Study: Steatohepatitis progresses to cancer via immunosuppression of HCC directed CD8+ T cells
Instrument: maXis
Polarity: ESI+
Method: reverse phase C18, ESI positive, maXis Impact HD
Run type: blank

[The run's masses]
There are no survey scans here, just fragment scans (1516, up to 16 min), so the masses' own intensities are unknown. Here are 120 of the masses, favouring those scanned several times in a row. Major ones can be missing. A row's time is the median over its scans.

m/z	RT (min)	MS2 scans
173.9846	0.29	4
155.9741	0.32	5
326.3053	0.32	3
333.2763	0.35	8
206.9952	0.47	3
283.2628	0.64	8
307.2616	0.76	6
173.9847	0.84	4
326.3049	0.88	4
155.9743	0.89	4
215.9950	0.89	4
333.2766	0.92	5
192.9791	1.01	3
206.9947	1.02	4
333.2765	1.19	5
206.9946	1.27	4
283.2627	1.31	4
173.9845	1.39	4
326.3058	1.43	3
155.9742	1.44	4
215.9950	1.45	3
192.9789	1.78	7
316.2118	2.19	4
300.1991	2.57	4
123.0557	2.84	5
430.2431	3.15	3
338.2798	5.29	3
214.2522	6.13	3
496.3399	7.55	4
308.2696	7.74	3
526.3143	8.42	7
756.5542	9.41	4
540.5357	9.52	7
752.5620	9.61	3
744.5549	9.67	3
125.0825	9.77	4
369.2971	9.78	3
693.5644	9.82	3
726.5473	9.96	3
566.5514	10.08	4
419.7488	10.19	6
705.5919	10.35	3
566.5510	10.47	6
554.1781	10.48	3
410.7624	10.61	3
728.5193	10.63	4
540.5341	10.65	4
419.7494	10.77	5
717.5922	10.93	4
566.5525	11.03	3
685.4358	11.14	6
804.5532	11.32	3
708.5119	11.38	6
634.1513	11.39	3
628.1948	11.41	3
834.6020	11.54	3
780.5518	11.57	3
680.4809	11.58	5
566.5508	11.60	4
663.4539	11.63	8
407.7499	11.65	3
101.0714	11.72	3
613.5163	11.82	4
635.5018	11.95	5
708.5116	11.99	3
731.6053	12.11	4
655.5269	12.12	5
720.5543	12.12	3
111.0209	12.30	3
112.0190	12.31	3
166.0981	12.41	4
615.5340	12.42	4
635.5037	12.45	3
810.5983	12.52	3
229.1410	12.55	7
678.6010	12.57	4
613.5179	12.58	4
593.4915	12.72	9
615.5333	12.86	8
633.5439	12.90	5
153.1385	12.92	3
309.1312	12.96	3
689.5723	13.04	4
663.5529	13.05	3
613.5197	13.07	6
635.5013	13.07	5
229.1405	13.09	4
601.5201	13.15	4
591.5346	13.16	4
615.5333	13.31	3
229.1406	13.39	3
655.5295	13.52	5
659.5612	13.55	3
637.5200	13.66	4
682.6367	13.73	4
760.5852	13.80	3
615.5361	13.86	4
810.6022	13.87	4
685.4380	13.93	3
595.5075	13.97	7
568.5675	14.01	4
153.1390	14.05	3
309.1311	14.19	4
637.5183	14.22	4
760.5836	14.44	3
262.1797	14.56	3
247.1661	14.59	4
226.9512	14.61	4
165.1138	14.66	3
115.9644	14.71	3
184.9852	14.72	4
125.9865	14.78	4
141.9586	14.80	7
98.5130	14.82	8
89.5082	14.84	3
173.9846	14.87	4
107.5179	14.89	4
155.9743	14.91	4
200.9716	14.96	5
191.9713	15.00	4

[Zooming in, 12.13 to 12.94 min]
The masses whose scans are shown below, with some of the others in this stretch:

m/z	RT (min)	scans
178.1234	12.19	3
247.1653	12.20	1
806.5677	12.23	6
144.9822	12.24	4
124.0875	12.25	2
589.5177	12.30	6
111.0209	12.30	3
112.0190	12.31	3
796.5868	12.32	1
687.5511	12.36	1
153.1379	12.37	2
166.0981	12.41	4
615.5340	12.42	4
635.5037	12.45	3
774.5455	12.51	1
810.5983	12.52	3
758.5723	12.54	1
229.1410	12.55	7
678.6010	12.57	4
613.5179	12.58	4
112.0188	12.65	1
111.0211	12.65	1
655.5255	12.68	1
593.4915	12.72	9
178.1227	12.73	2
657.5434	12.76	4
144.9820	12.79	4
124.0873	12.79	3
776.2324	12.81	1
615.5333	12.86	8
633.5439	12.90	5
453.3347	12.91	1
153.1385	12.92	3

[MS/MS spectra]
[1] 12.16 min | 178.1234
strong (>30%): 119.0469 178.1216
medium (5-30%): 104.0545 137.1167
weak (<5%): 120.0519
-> Ion formula C11H16NO+; adduct and structure open. A better scan would help confirm this.

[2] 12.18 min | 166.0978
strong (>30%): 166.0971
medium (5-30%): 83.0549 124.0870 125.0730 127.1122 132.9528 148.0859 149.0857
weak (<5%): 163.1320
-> Neutral losses: C2H2O to 124.0870. Ion formula C8H12N3O+; adduct and structure open. A better scan would help confirm this.

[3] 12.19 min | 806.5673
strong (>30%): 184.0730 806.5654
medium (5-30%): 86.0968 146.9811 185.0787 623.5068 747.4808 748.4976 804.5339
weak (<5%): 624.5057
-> Assigned product ions: 748.4976 C42H71NO8P+, 624.5057 C37H71NO4P+, 184.0730 C5H15NO4P+, 86.0968 C5H12N+. C46H81NO8P+; most likely C46H80NO8P as [M+H]+. No structure assigned. Confidence 0.74. Class: Glycerophospholipids.

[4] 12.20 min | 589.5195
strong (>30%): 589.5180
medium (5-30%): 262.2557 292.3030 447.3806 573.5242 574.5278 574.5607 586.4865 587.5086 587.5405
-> Best ion formula, uncertain: C38H69O4+.

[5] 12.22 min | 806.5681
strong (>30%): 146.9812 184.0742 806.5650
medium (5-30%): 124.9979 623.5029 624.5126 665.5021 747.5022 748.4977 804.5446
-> C46H81NO8P+; most likely C46H80NO8P as [M+H]+. No structure assigned. Confidence 0.74. Class: Glycerophospholipids.

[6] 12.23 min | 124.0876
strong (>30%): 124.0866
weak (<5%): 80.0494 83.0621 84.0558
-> Fragments: 84.0558 C3H6N3+, 80.0494 C5H6N+. Best ion formula, uncertain: C6H10N3+. Confidence 0.86.

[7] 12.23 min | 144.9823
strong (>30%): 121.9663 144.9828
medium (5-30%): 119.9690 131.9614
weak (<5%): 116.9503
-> Best ion formula, uncertain: C5H2N2NaS+. A better scan would help confirm this. Some main peaks are unassigned, so the spectrum may be mixed.

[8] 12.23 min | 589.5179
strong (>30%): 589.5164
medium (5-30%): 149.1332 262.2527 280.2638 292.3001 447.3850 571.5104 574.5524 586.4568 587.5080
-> Neutral losses: H2O to 571.5104. Fragment formulas: 571.5104 C38H67O3+, 447.3850 C29H51O3+, 149.1332 C11H17+. Best ion formula, uncertain: C38H69O4+.

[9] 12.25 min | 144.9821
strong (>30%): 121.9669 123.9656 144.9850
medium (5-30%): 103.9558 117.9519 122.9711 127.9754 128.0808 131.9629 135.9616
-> Likely inorganic or metal-containing ion. Confidence 0.80.

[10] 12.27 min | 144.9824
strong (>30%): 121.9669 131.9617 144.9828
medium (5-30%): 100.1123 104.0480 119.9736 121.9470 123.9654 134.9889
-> Best ion formula, uncertain: C2H7ClO3P+. A better scan would help confirm this. Some main peaks are unassigned, so the spectrum may be mixed.

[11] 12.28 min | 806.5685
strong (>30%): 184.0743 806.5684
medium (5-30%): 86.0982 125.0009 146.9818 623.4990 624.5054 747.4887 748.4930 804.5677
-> Neutral losses: C3H9N to 747.4887. Fragment formulas: 748.4930 C42H71NO8P+, 747.4887 C43H72O8P+, 624.5054 C37H71NO4P+, 125.0009 C2H6O4P+. C46H81NO8P+; most likely C46H80NO8P as [M+H]+. No structure assigned. Confidence 0.81. Class: Glycerophospholipids.

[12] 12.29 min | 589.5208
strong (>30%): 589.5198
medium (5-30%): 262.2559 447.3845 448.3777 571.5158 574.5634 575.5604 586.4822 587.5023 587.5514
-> Best ion formula, uncertain: C38H69O4+. A better scan would help confirm this.

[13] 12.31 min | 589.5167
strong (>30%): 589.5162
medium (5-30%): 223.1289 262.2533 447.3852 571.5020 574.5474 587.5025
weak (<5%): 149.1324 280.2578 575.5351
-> Neutral losses: H2O to 571.5020. Fragment formulas: 571.5020 C38H67O3+, 447.3852 C29H51O3+. Best ion formula, uncertain: C38H69O4+.

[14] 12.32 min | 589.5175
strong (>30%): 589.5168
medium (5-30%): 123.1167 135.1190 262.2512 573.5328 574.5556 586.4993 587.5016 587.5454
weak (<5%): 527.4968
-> Best ion formula, uncertain: C38H69O4+. A better scan would help confirm this.

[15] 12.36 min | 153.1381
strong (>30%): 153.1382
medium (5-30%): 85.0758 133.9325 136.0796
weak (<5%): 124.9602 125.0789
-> Neutral losses: C5H8 to 85.0758. Best ion formula, uncertain: C9H17N2+.

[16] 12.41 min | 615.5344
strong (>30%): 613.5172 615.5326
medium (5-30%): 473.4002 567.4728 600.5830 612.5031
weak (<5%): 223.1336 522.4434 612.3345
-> Best ion formula, uncertain: C40H71O4+. A better scan would help confirm this.

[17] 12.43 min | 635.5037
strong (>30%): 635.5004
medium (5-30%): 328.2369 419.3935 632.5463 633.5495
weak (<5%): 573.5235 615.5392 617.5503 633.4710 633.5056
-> Best ion formula, uncertain: C40H68NaO4+. A better scan would help confirm this.

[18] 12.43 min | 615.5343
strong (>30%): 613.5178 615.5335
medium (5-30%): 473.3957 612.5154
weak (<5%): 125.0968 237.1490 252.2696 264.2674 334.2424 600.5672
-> Best ion formula, uncertain: C40H71O4+. A better scan would help confirm this.

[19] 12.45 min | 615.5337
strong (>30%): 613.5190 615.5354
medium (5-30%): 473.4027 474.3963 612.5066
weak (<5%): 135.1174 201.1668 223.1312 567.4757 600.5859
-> Peaks explained: 473.4027 C31H53O3+, 223.1312 C13H19O3+, 135.1174 C10H15+. Best ion formula, uncertain: C40H71O4+.

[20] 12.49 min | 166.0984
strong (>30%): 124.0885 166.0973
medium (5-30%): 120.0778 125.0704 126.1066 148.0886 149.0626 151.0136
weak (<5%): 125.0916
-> Neutral losses: H2O to 148.0886, C2H2O to 124.0885. Best ion formula, uncertain: C8H12N3O+. A better scan would help confirm this.

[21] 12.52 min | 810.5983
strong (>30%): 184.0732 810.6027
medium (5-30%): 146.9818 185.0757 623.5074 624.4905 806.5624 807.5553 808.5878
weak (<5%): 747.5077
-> Fragment formulas: 623.5074 C34H72O7P+, 184.0732 C5H15NO4P+. Probably PC 38:4, C46H84NO8P, as [M+H]+. Confidence 0.74.

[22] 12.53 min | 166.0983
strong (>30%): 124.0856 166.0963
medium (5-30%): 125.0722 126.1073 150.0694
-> C8H12N3O+; most likely C8H11N3O as [M+H]+. No structure assigned. A better scan would help confirm this. Confidence 0.80.
Possible structures for C8H11N3O [M+H]+ (probability): CC(=O)Nc1cnc(C)nc1C (in silico) 0.05 | N-(2,5-dimethylpyrimidin-4-yl)acetamide, CC(=O)Nc1nc(C)ncc1C (in silico) 0.05 | N-(4,6-dimethylpyrimidin-2-yl)acetamide, CC(=O)Nc1nc(C)cc(C)n1 0.04 | 1-(4,6-dimethyl-1,3,5-triazin-2-yl)propan-2-one, CC(=O)Cc1nc(C)nc(C)n1 0.04 | something else 0.82

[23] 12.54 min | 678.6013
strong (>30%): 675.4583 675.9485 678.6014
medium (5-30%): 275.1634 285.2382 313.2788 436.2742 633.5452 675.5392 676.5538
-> Neutral losses: C2H7N to 633.5452. No formula scored well. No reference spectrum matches.

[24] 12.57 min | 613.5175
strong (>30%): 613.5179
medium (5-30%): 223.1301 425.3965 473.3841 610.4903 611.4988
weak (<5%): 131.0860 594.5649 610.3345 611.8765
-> Best ion formula, uncertain: C40H69O4+. A better scan would help confirm this.

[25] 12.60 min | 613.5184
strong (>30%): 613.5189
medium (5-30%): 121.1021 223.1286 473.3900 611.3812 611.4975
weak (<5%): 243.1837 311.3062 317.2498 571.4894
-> Best ion formula, uncertain: C40H69O4+. A better scan would help confirm this.

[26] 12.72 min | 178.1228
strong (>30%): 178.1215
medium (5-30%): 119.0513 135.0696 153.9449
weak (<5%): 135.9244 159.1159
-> Best ion formula, uncertain: C11H16NO+. A better scan would help confirm this.

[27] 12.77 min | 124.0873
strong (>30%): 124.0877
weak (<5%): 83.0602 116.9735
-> Best ion formula, uncertain: C6H10N3+. A better scan would help confirm this. Confidence 0.88.

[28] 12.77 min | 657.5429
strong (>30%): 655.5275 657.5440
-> Ion formula C40H74NaO5+; adduct and structure open.

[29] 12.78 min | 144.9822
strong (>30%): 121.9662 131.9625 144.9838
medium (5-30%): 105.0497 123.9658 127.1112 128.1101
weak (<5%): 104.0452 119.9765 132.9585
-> Likely inorganic or metal-containing ion. Confidence 0.80.

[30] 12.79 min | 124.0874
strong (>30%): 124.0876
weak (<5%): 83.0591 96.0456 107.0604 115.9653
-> Neutral losses: NH3 to 107.0604. Peaks explained: 107.0604 C6H7N2+, 83.0591 C4H7N2+. Ion formula C6H10N3+; adduct and structure open. Confidence 0.96.

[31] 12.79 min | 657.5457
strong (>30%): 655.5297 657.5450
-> Ion formula C40H74NaO5+; adduct and structure open.

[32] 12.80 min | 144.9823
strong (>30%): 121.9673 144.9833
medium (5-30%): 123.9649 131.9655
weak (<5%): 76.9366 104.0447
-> Likely inorganic or metal-containing ion. Confidence 0.80.

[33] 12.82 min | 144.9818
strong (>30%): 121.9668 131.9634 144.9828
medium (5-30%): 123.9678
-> Likely inorganic or metal-containing ion. Confidence 0.80.

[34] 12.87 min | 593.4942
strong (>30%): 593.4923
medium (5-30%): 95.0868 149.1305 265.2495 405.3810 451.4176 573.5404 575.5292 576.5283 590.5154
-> Fragments with one fitting formula: 95.0868 C7H11+. No formula scored well. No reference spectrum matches.

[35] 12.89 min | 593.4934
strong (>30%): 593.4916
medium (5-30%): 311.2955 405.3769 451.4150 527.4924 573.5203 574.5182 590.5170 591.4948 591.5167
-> No formula scored well. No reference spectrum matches.

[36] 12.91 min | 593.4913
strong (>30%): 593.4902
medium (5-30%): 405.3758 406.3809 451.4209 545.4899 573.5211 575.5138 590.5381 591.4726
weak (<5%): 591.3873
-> Neutral losses: CH4S to 545.4899. No formula scored well. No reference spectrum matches.

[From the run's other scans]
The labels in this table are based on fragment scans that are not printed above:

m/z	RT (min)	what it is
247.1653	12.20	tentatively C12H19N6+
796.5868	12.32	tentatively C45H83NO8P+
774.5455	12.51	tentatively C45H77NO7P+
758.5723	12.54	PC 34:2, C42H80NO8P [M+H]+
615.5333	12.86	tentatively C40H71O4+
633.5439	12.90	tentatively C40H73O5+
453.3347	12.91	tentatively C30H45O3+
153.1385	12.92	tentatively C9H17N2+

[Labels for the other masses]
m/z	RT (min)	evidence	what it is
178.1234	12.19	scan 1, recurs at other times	probably C11H16NO+ (perhaps background, or a peak's tail)
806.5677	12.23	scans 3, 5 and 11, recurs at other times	probably C46H80NO8P [M+H]+ (perhaps background, or a peak's tail)
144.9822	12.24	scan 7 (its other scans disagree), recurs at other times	tentatively C5H2N2NaS+ (the spectrum may be mixed) (perhaps background, or a peak's tail)
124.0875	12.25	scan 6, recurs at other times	tentatively C6H10N3+ (perhaps background, or a peak's tail)
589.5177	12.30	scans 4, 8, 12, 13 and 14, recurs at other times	tentatively C38H69O4+ (perhaps background, or a peak's tail)
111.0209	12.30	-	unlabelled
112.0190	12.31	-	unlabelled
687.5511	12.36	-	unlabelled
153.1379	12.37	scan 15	tentatively C9H17N2+
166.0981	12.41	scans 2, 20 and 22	probably C8H11N3O [M+H]+
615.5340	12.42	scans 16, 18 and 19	tentatively C40H71O4+
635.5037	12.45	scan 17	tentatively C40H68NaO4+
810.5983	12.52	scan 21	likely PC 38:4, C46H84NO8P [M+H]+
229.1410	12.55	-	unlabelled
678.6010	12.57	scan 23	unlabelled
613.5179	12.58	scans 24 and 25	tentatively C40H69O4+
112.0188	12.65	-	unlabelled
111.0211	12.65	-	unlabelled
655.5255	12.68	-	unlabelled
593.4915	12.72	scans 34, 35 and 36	unlabelled
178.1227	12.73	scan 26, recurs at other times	tentatively C11H16NO+ (perhaps background, or a peak's tail)
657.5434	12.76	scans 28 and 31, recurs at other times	probably C40H74NaO5+ (perhaps background, or a peak's tail)
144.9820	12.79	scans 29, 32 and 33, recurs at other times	probably an inorganic or metal-containing ion (perhaps background, or a peak's tail)
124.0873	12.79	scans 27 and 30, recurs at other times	tentatively C6H10N3+ (perhaps background, or a peak's tail)
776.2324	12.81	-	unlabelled